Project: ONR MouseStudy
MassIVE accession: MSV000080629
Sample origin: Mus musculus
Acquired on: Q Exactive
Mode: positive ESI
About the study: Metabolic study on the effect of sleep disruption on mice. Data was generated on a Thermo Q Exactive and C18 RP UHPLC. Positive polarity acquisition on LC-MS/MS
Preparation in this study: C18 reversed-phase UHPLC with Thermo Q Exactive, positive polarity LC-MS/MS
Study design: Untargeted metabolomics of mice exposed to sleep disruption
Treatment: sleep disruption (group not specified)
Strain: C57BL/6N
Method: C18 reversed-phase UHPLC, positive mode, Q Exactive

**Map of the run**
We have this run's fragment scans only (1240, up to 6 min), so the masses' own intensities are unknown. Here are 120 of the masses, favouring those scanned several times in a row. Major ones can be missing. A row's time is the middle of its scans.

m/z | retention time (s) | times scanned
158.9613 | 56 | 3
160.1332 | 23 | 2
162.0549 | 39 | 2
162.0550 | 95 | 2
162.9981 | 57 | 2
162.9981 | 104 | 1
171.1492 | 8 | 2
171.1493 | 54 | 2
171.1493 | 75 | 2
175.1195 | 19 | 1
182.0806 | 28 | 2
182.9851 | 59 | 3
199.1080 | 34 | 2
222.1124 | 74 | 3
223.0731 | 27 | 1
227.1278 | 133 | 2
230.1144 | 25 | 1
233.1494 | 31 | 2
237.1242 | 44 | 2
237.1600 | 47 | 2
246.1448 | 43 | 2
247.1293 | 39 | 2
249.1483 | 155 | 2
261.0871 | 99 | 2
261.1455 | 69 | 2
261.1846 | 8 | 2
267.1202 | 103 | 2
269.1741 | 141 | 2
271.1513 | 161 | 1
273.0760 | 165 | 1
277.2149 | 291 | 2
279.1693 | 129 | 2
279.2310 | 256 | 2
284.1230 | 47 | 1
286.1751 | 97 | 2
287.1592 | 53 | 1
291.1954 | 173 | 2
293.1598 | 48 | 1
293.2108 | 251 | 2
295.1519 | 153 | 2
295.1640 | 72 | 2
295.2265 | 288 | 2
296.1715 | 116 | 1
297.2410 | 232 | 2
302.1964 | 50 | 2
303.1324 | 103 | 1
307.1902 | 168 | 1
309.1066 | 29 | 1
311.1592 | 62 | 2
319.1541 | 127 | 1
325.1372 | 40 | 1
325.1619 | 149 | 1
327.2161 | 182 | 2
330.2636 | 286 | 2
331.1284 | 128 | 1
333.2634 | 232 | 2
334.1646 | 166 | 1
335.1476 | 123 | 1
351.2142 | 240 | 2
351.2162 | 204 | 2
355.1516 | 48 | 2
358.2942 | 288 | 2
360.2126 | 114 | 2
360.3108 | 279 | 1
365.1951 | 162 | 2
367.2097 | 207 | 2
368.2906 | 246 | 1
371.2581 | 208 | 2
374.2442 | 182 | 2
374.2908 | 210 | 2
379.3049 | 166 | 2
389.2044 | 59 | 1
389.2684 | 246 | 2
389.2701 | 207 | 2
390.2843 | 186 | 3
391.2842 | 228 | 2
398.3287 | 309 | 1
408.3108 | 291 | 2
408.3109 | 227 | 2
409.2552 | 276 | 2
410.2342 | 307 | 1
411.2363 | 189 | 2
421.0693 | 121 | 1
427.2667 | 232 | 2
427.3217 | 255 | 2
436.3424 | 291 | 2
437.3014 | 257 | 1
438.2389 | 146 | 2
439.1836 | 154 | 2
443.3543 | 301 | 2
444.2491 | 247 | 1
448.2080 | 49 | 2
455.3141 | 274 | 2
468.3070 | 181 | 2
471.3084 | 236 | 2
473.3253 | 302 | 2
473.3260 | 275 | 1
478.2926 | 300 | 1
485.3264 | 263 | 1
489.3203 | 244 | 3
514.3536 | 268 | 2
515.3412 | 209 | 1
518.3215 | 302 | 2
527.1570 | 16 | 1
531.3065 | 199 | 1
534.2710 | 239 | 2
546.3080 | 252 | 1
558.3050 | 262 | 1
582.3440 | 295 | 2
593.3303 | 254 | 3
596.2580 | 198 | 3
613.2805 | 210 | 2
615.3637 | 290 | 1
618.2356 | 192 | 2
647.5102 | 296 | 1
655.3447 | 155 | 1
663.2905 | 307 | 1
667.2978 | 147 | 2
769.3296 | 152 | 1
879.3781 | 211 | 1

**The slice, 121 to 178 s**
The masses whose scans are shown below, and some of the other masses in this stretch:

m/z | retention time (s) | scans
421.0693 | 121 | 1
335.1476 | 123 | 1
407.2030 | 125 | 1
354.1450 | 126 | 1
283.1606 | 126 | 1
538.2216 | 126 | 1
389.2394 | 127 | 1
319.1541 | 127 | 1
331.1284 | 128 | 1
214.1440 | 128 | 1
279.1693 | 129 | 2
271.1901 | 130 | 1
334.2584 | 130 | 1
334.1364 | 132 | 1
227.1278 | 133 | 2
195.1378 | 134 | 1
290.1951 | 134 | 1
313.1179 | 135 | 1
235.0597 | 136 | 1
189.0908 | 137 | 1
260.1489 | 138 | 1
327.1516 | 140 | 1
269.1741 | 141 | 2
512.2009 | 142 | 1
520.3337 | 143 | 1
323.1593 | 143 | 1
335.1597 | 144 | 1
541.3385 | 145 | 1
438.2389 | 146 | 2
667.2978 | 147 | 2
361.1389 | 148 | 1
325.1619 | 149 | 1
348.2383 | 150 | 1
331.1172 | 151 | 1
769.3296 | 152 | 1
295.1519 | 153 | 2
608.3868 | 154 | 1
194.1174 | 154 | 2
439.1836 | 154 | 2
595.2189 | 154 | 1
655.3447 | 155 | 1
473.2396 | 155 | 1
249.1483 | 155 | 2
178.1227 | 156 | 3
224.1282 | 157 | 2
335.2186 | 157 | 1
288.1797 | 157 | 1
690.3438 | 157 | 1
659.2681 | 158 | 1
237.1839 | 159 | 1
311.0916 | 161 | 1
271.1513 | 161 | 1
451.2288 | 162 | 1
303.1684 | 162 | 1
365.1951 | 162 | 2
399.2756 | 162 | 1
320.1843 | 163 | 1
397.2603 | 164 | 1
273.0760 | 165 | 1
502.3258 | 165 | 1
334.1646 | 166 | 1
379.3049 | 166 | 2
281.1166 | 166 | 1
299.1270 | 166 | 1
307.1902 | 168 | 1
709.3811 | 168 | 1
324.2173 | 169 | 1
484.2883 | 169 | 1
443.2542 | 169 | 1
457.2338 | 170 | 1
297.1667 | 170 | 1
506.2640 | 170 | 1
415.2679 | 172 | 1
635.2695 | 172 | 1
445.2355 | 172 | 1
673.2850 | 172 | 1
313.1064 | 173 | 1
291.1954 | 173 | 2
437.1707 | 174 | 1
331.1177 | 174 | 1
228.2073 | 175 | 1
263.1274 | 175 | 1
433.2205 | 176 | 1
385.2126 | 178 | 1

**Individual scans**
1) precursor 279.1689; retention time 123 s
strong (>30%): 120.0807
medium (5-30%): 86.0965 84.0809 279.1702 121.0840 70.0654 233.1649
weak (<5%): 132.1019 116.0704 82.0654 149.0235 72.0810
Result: The ion is C15H23N2O3+. Class: Carboxylic acids and derivatives.
Fragment ions: 70.0654 = C4H8N+; 84.0809 = C5H10N+; 86.0965 = C5H12N+; 120.0807 = C8H10N+; 132.1019 = C6H14NO2+; 233.1649 = C14H21N2O+ (CH2O2 lost); 279.1702 = precursor

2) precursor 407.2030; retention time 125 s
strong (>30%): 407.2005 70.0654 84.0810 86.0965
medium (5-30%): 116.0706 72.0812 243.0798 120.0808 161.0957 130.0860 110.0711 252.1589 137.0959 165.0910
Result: Small ions: 120.0808 C8H10N+, 116.0706 C5H10NO2+, 86.0965 C5H12N+, 84.0810 C5H10N+, 72.0812 C4H10N+, 70.0654 C4H8N+.

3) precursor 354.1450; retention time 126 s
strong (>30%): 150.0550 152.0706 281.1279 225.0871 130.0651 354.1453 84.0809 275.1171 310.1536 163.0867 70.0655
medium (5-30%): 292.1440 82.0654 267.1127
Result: [M+H]+ of C19H19N3O4; best candidate, uncertain: Cc1ncc(CO)c(C2NC(C(=O)O)Cc3c2[nH]c2ccccc32)c1O.
Candidates for C19H19N3O4 [M+H]+, with the chance of each: 53% Cc1ncc(CO)c(C2NC(C(=O)O)Cc3c2[nH]c2ccccc32)c1O; 47% other
Fragment ions: 70.0655 = C4H8N+; 82.0654 = C5H8N+; 84.0809 = C5H10N+; 130.0651 = C9H8N+; 150.0550 = C8H8NO2+; 152.0706 = C8H10NO2+; 163.0867 = C9H11N2O+; 225.0871 = C10H13N2O4+; 267.1127 = C16H15N2O2+ (C3H5NO2 lost); 275.1171 = C18H15N2O+ (CH5NO3 lost); 281.1279 = C17H17N2O2+ (C2H3NO2 lost); 292.1440 = C18H18N3O+ (CH2O3 lost); 310.1536 = C18H20N3O2+ (CO2 lost); 354.1453 = precursor

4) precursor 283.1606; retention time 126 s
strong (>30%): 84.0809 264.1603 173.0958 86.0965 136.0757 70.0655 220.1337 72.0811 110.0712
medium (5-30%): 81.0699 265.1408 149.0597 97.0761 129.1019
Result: Small ions: 97.0761 C5H9N2+, 86.0965 C5H12N+, 84.0809 C5H10N+, 81.0699 C6H9+, 72.0811 C4H10N+, 70.0655 C4H8N+.

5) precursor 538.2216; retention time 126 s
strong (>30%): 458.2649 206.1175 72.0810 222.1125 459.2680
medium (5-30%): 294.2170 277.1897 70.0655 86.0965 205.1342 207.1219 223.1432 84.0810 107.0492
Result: Likely formula C25H35N3O8S ([M+H]+, ion C25H36N3O8S+). This scan alone may not settle the call.
Fragment ions: 70.0655 = C4H8N+; 72.0810 = C4H10N+; 84.0810 = C5H10N+; 86.0965 = C5H12N+; 107.0492 = C7H7O+; 205.1342 = C12H17N2O+; 206.1175 = C12H16NO2+; 222.1125 = C12H16NO3+; 223.1432 = C12H19N2O2+; 277.1897 = C16H25N2O2+; 294.2170 = C16H28N3O2+; 458.2649 = C25H36N3O5+ (SO3 lost)

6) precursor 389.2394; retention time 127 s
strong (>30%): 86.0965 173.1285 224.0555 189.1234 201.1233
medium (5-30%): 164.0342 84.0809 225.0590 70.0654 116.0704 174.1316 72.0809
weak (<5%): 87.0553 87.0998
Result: Likely formula C17H32N4O6 ([M+H]+, ion C17H33N4O6+). Class: Polypeptides.
Candidates for C17H32N4O6 [M+H]+, with the chance of each: 12% CC(C)CC(NC(=O)C(N)CO)C(=O)NC(CC(C)C)C(=O)NCC(=O)O (in silico); 3% CCC(C)C(NC(=O)C(N)CO)C(=O)NC(CC(C)C)C(=O)NCC(=O)O (in silico); 85% other
Fragment ions: 70.0654 = C4H8N+; 72.0809 = C4H10N+; 84.0809 = C5H10N+; 86.0965 = C5H12N+; 87.0553 = C3H7N2O+; 116.0704 = C5H10NO2+; 164.0342 = C8H6NO3+; 173.1285 = C8H17N2O2+; 189.1234 = C8H17N2O3+; 201.1233 = C9H17N2O3+

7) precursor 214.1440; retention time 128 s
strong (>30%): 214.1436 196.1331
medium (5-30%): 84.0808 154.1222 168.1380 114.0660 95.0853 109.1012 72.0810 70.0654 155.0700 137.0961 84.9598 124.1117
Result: Likely formula C11H19NO3 ([M+H]+, ion C11H20NO3+).
Fragment ions: 70.0654 = C4H8N+; 72.0810 = C4H10N+; 84.0808 = C5H10N+; 95.0853 = C7H11+; 109.1012 = C8H13+; 124.1117 = C8H14N+ (C3H6O3 lost); 137.0961 = C9H13O+ (C2H7NO2 lost); 154.1222 = C9H16NO+ (C2H4O2 lost); 155.0700 = C8H11O3+ (C3H9N lost); 168.1380 = C10H18NO+ (CH2O2 lost); 196.1331 = C11H18NO2+ (H2O lost); 214.1436 = precursor

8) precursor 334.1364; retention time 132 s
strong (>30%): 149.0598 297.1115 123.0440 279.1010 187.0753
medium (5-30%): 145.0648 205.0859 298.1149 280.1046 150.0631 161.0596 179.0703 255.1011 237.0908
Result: Likely calcium adduct ion: CaC13H28NO4S+.

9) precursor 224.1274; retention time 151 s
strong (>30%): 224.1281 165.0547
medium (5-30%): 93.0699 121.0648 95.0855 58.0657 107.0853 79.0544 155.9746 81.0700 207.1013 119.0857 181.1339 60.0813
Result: The ion is C12H18NO3+.
Fragment ions: 58.0657 = C3H8N+; 60.0813 = C3H10N+; 79.0544 = C6H7+; 81.0700 = C6H9+; 93.0699 = C7H9+; 95.0855 = C7H11+; 107.0853 = C8H11+; 119.0857 = C9H11+; 121.0648 = C8H9O+; 165.0547 = C9H9O3+ (C3H9N lost); 207.1013 = C12H15O3+ (NH3 lost); 224.1281 = precursor

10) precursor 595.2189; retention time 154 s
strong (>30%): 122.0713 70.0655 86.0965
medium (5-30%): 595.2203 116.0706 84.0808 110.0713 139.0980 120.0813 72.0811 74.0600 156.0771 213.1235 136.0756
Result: Small ions: 120.0813 C8H10N+, 116.0706 C5H10NO2+, 86.0965 C5H12N+, 84.0808 C5H10N+, 74.0600 C3H8NO+, 72.0811 C4H10N+, 70.0655 C4H8N+.

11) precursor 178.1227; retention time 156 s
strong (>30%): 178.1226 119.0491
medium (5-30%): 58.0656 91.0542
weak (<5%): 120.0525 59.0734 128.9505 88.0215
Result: The ion is C11H16NO+. Class: Benzene and substituted derivatives.
Candidates for C11H16NO [M]+, with the chance of each: 34% (3-formylphenyl)methyl-trimethylazanium, C[N+](C)(C)Cc1cccc(C=O)c1; 27% (2-formylphenyl)methyl-trimethylazanium, C[N+](C)(C)Cc1ccccc1C=O; 16% trimethyl(phenacyl)azanium, C[N+](C)(C)CC(=O)c1ccccc1; 4% (4-formylphenyl)methyl-trimethylazanium, C[N+](C)(C)Cc1ccc(C=O)cc1; 19% other
Fragment ions: 58.0656 = C3H8N+; 91.0542 = C7H7+ (C4H9NO lost); 119.0491 = C8H7O+ (C3H9N lost); 178.1226 = precursor

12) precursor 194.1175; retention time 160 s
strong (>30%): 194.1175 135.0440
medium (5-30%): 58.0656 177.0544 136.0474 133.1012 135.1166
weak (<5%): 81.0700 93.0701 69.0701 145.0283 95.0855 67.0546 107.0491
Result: The ion is C11H16NO2+.
Fragment ions: 58.0656 = C3H8N+; 67.0546 = C5H7+; 69.0701 = C5H9+; 81.0700 = C6H9+; 93.0701 = C7H9+; 95.0855 = C7H11+ (C4H5NO2 lost); 107.0491 = C7H7O+ (C4H9NO lost); 133.1012 = C10H13+ (CH3NO2 lost); 135.0440 = C8H7O2+ (C3H9N lost); 135.1166 = C10H15+ (CHNO2 lost); 194.1175 = precursor

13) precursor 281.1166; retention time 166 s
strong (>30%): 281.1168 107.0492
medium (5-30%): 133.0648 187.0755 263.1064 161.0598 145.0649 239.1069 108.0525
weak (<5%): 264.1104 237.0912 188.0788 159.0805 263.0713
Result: The ion is C18H17O3+.
Fragment ions: 107.0492 = C7H7O+; 133.0648 = C9H9O+; 145.0649 = C10H9O+; 159.0805 = C11H11O+; 161.0598 = C10H9O2+; 187.0755 = C12H11O2+ (C6H6O lost); 237.0912 = C16H13O2+ (C2H4O lost); 239.1069 = C16H15O2+ (C2H2O lost); 263.1064 = C18H15O2+ (H2O lost); 281.1168 = precursor

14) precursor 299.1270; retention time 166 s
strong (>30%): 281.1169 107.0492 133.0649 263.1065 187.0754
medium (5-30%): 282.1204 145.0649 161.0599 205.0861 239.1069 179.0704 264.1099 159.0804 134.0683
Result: Level 2: Enterolactone | C18H18O4 | [M+H]+ | O=C1OCC(Cc2cccc(O)c2)C1Cc1cccc(O)c1 Stereochemistry is not determined.
Fragment ions: 107.0492 = C7H7O+; 133.0649 = C9H9O+; 145.0649 = C10H9O+; 159.0804 = C11H11O+; 161.0599 = C10H9O2+; 179.0704 = C10H11O3+; 187.0754 = C12H11O2+; 205.0861 = C12H13O3+ (C6H6O lost); 239.1069 = C16H15O2+ (C2H4O2 lost); 263.1065 = C18H15O2+ (2 H2O lost); 281.1169 = C18H17O3+ (H2O lost)

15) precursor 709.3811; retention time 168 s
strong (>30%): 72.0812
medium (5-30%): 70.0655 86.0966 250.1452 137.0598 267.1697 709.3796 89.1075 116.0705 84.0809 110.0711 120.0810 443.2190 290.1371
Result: Small ions: 120.0810 C8H10N+, 116.0705 C5H10NO2+, 89.1075 C4H13N2+, 86.0966 C5H12N+, 84.0809 C5H10N+, 72.0812 C4H10N+, 70.0655 C4H8N+.

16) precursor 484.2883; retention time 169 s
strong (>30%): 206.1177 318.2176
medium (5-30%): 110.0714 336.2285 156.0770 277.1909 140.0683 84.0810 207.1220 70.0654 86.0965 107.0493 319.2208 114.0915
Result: Ion formula probably C23H43NNaO8+. This ion alone may not settle the call.
Fragment ions: 70.0654 = C4H8N+; 84.0810 = C5H10N+; 86.0965 = C5H12N+; 107.0493 = C7H7O+; 114.0915 = C6H12NO+; 140.0683 = C5H11NNaO2+; 206.1177 = C12H16NO2+

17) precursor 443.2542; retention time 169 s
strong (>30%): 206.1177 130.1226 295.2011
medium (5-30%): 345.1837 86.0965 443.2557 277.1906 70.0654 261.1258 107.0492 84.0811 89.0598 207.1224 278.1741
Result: Likely formula C25H34N2O5 ([M+H]+, ion C25H35N2O5+). This scan alone may not settle the call.
Candidates for C25H34N2O5 [M+H]+, with the chance of each: 13% O=C(CCc1ccc(O)cc1)NCCCN(CCCCO)C(=O)CCc1ccc(O)cc1 (in silico); 87% other
Fragment ions: 70.0654 = C4H8N+; 84.0811 = C5H10N+; 86.0965 = C5H12N+; 107.0492 = C7H7O+; 130.1226 = C7H16NO+; 206.1177 = C12H16NO2+; 277.1906 = C16H25N2O2+; 278.1741 = C16H24NO3+; 295.2011 = C16H27N2O3+; 345.1837 = C24H25O2+; 443.2557 = precursor

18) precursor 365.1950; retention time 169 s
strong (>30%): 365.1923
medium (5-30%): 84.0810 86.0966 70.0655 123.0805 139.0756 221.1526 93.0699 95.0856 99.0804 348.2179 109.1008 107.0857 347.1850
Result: Mass differences fit H2O to 347.1850. Small ions: 109.1008 C8H13+, 107.0857 C8H11+, 95.0856 C7H11+, 93.0699 C7H9+, 86.0966 C5H12N+, 84.0810 C5H10N+, 70.0655 C4H8N+.

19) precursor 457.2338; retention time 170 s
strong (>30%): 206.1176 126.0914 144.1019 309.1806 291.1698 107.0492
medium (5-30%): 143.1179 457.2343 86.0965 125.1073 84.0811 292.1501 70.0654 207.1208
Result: Ion formula probably C25H33N2O6+.
Candidates for C25H32N2O6 [M+H]+, with the chance of each: 12% O=C(O)CCCN(CCCNC(=O)CCc1ccc(O)cc1)C(=O)CCc1ccc(O)cc1 (in silico); 88% other
Fragment ions: 70.0654 = C4H8N+; 84.0811 = C5H10N+; 86.0965 = C5H12N+; 107.0492 = C7H7O+; 125.1073 = C7H13N2+; 126.0914 = C7H12NO+; 143.1179 = C7H15N2O+; 144.1019 = C7H14NO2+; 206.1176 = C12H16NO2+; 291.1698 = C16H23N2O3+; 309.1806 = C16H25N2O4+; 457.2343 = precursor

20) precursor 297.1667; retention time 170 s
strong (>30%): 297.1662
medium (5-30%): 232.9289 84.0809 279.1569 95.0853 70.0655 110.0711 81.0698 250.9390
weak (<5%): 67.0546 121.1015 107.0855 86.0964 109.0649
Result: Mass differences fit H2O to 279.1569. Small ions: 121.1015 C9H13+, 107.0855 C8H11+, 95.0853 C7H11+, 86.0964 C5H12N+, 84.0809 C5H10N+, 81.0698 C6H9+, 70.0655 C4H8N+, 67.0546 C5H7+.

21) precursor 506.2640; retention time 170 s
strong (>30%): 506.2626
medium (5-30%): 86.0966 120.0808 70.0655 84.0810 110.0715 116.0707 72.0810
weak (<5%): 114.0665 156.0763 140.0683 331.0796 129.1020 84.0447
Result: Small ions: 120.0808 C8H10N+, 116.0707 C5H10NO2+, 86.0966 C5H12N+, 84.0810 C5H10N+, 84.0447 C4H6NO+, 72.0810 C4H10N+, 70.0655 C4H8N+. Tentative formulas, best first: C29H36N3O5+ 0.17.

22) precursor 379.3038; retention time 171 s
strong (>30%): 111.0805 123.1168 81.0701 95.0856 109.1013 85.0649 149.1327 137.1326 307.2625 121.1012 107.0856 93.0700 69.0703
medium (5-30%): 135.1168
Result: Small ions: 149.1327 C11H17+, 137.1326 C10H17+, 135.1168 C10H15+, 123.1168 C9H15+, 121.1012 C9H13+, 109.1013 C8H13+, 107.0856 C8H11+, 95.0856 C7H11+, 93.0700 C7H9+, 81.0701 C6H9+, 69.0703 C5H9+.

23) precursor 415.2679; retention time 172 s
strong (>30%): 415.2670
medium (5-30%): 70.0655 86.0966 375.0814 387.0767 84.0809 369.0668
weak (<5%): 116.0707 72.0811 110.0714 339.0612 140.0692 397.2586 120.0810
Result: Mass differences fit H2O to 397.2586. Small ions: 120.0810 C8H10N+, 116.0707 C5H10NO2+, 86.0966 C5H12N+, 84.0809 C5H10N+, 72.0811 C4H10N+, 70.0655 C4H8N+.

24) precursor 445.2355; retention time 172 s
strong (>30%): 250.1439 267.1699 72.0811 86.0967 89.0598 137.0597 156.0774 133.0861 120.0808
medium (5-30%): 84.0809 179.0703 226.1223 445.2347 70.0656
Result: [M+H]+ of C24H32N2O6; best candidate, uncertain: JBIR-94, COc1cc(CCC(=O)NCCCCNC(=O)CCc2ccc(O)c(OC)c2)ccc1O. This scan alone may not settle the call.
Candidates for C24H32N2O6 [M+H]+, with the chance of each: 51% JBIR-94, COc1cc(CCC(=O)NCCCCNC(=O)CCc2ccc(O)c(OC)c2)ccc1O; 3% COc1ccc(CCC(=O)NCCCCNC(=O)CCc2ccc(OC)c(O)c2)cc1O (in silico); 46% other
Fragment ions: 70.0656 = C4H8N+; 72.0811 = C4H10N+; 84.0809 = C5H10N+; 86.0967 = C5H12N+; 120.0808 = C8H10N+; 137.0597 = C8H9O2+; 179.0703 = C10H11O3+; 226.1223 = C15H16NO+; 250.1439 = C14H20NO3+; 267.1699 = C14H23N2O3+; 445.2347 = precursor

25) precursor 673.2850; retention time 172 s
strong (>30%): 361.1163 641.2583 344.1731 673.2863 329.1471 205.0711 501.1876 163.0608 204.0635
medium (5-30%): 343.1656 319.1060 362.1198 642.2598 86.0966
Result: Ion formula probably C34H42N4NaO9+. This scan alone may not settle the call.
Fragment ions: 86.0966 = C5H12N+; 204.0635 = C9H11NNaO3+; 344.1731 = C20H23N3NaO+; 641.2583 = C33H38N4NaO8+ (CH4O lost); 673.2863 = precursor

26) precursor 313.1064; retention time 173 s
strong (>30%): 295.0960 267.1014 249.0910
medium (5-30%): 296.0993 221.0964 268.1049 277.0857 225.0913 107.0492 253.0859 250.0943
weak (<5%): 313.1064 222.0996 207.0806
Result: Likely formula C18H16O5 ([M+H]+, ion C18H17O5+).
Fragment ions: 107.0492 = C7H7O+; 221.0964 = C16H13O+ (C2H4O4 lost); 225.0913 = C15H13O2+ (C3H4O3 lost); 249.0910 = C17H13O2+ (CH2O2 + H2O lost); 253.0859 = C16H13O3+ (C2H4O2 lost); 267.1014 = C17H15O3+ (CH2O2 lost); 277.0857 = C18H13O3+ (2 H2O lost); 295.0960 = C18H15O4+ (H2O lost); 313.1064 = precursor

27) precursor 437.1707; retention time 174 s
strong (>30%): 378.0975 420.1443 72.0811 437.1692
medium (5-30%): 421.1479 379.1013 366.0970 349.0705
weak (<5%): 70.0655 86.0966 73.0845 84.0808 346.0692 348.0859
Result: Ion formula probably C24H25N2O6+.
Fragment ions: 70.0655 = C4H8N+; 72.0811 = C4H10N+; 86.0966 = C5H12N+; 349.0705 = C20H13O6+ (C4H12N2 lost); 366.0970 = C20H16NO6+ (C4H9N lost); 378.0975 = C21H16NO6+ (C3H9N lost); 420.1443 = C24H22NO6+ (NH3 lost); 437.1692 = precursor

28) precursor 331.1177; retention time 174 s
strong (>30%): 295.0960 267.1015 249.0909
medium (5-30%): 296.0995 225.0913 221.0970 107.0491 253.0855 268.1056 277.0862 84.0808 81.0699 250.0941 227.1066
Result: Likely formula C18H18O6 ([M+H]+, ion C18H19O6+).
Candidates for C18H18O6 [M+H]+, with the chance of each: 26% O=C(O)CCc1ccc(O)c(-c2cc(CCC(=O)O)ccc2O)c1; 8% O=C(O)CCc1ccc(Oc2cc(CCC(=O)O)ccc2O)cc1; 66% other
Fragment ions: 81.0699 = C6H9+; 107.0491 = C7H7O+; 221.0970 = C16H13O+; 225.0913 = C15H13O2+; 227.1066 = C15H15O2+; 249.0909 = C17H13O2+; 253.0855 = C16H13O3+ (C2H6O3 lost); 267.1015 = C17H15O3+ (CH2O2 + H2O lost); 277.0862 = C18H13O3+ (3 H2O lost); 295.0960 = C18H15O4+ (2 H2O lost)

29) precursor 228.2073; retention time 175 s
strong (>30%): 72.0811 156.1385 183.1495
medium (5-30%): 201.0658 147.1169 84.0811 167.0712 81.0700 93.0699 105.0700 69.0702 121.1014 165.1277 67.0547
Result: The ion is C12H26N3O+. This scan alone may not settle the call.
Fragment ions: 67.0547 = C5H7+; 69.0702 = C5H9+; 72.0811 = C4H10N+; 81.0700 = C6H9+; 84.0811 = C5H10N+; 93.0699 = C7H9+; 105.0700 = C8H9+; 121.1014 = C9H13+; 156.1385 = C9H18NO+ (C3H8N2 lost); 183.1495 = C10H19N2O+ (C2H7N lost)

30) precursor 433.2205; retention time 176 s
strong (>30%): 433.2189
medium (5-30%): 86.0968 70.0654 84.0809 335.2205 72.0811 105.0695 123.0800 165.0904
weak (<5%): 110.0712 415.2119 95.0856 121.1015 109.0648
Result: Mass differences fit H2O to 415.2119. Small ions: 121.1015 C9H13+, 105.0695 C8H9+, 95.0856 C7H11+, 86.0968 C5H12N+, 84.0809 C5H10N+, 72.0811 C4H10N+, 70.0654 C4H8N+.

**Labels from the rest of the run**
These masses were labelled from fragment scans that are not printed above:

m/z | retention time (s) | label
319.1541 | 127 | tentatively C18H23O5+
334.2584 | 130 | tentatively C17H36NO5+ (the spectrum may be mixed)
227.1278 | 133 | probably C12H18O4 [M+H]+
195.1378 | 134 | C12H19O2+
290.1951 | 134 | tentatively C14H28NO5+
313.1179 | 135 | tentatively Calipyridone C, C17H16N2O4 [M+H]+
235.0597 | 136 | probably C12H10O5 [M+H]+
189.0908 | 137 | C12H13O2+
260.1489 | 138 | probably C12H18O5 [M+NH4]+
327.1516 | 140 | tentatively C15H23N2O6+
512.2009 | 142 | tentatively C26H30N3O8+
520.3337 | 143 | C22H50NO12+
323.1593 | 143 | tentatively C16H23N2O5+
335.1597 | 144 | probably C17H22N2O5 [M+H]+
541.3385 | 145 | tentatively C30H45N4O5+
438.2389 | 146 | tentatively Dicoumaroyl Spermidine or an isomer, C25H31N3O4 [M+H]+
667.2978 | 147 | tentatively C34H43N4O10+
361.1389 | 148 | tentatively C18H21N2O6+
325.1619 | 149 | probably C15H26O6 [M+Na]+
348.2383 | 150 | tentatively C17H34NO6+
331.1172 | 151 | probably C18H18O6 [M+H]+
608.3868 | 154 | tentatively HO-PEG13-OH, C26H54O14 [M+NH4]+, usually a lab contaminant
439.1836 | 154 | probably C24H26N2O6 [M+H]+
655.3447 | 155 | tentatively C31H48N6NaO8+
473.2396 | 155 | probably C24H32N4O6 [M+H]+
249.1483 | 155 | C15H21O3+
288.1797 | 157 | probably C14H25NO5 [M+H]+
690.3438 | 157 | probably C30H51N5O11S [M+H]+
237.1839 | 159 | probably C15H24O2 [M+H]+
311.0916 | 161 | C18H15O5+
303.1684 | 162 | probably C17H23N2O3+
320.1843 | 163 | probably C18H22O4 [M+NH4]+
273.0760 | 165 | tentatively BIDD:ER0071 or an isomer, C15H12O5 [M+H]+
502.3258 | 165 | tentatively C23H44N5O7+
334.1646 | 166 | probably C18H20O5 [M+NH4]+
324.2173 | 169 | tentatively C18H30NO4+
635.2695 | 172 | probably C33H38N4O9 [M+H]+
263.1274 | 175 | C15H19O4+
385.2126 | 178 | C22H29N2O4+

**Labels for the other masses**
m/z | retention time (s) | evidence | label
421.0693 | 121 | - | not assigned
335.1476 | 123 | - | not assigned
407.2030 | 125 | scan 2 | not assigned
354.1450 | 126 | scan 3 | tentatively Cc1ncc(CO)c(C2NC(C(=O)O)Cc3c2[nH]c2ccccc32)c1O, C19H19N3O4 [M+H]+
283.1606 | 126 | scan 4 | not assigned
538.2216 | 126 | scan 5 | probably C25H35N3O8S [M+H]+
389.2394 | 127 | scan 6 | probably C17H32N4O6 [M+H]+
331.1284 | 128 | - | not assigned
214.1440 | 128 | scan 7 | probably C11H19NO3 [M+H]+
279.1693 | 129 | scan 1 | C15H23N2O3+
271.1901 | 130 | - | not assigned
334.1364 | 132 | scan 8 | probably a calcium adduct ion
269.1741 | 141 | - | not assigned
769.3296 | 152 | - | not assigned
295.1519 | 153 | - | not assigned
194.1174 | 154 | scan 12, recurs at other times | C11H16NO2+ (perhaps background, or a peak's tail)
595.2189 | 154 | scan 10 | not assigned
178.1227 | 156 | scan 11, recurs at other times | C11H16NO+ (perhaps background, or a peak's tail)
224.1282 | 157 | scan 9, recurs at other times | C12H18NO3+ (perhaps background, or a peak's tail)
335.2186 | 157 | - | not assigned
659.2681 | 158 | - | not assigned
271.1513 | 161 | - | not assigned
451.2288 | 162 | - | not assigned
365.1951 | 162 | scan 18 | not assigned
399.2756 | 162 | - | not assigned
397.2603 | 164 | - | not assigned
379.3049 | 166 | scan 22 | not assigned
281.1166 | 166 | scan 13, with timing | probably [M+H-H2O]+ of the molecule that gives 299.1270 (putatively Enterolactone)
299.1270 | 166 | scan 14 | putatively Enterolactone, C18H18O4 [M+H]+
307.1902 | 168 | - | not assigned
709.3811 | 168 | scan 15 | not assigned
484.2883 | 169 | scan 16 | tentatively C23H43NNaO8+
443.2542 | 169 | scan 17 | probably C25H34N2O5 [M+H]+
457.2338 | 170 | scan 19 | tentatively C25H33N2O6+
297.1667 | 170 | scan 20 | not assigned
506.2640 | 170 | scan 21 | not assigned
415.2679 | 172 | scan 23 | not assigned
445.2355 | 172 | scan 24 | tentatively JBIR-94, C24H32N2O6 [M+H]+
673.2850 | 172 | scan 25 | tentatively C34H42N4NaO9+
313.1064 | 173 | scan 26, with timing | probably [M+H-H2O]+ of the molecule that gives 331.1177 (C18H18O6)
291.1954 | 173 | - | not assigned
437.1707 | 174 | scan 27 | tentatively C24H25N2O6+
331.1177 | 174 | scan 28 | probably C18H18O6 [M+H]+
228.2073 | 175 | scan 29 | probably C12H26N3O+
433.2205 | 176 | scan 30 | not assigned

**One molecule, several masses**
- At 166 s, 2 masses probably come from one molecule, putatively Enterolactone (C18H18O4): 299.1270 [M+H]+ and 281.1166 [M+H-H2O]+.
- At 174 s, 2 masses probably come from one molecule, C18H18O6: 331.1177 [M+H]+ and 313.1064 [M+H-H2O]+.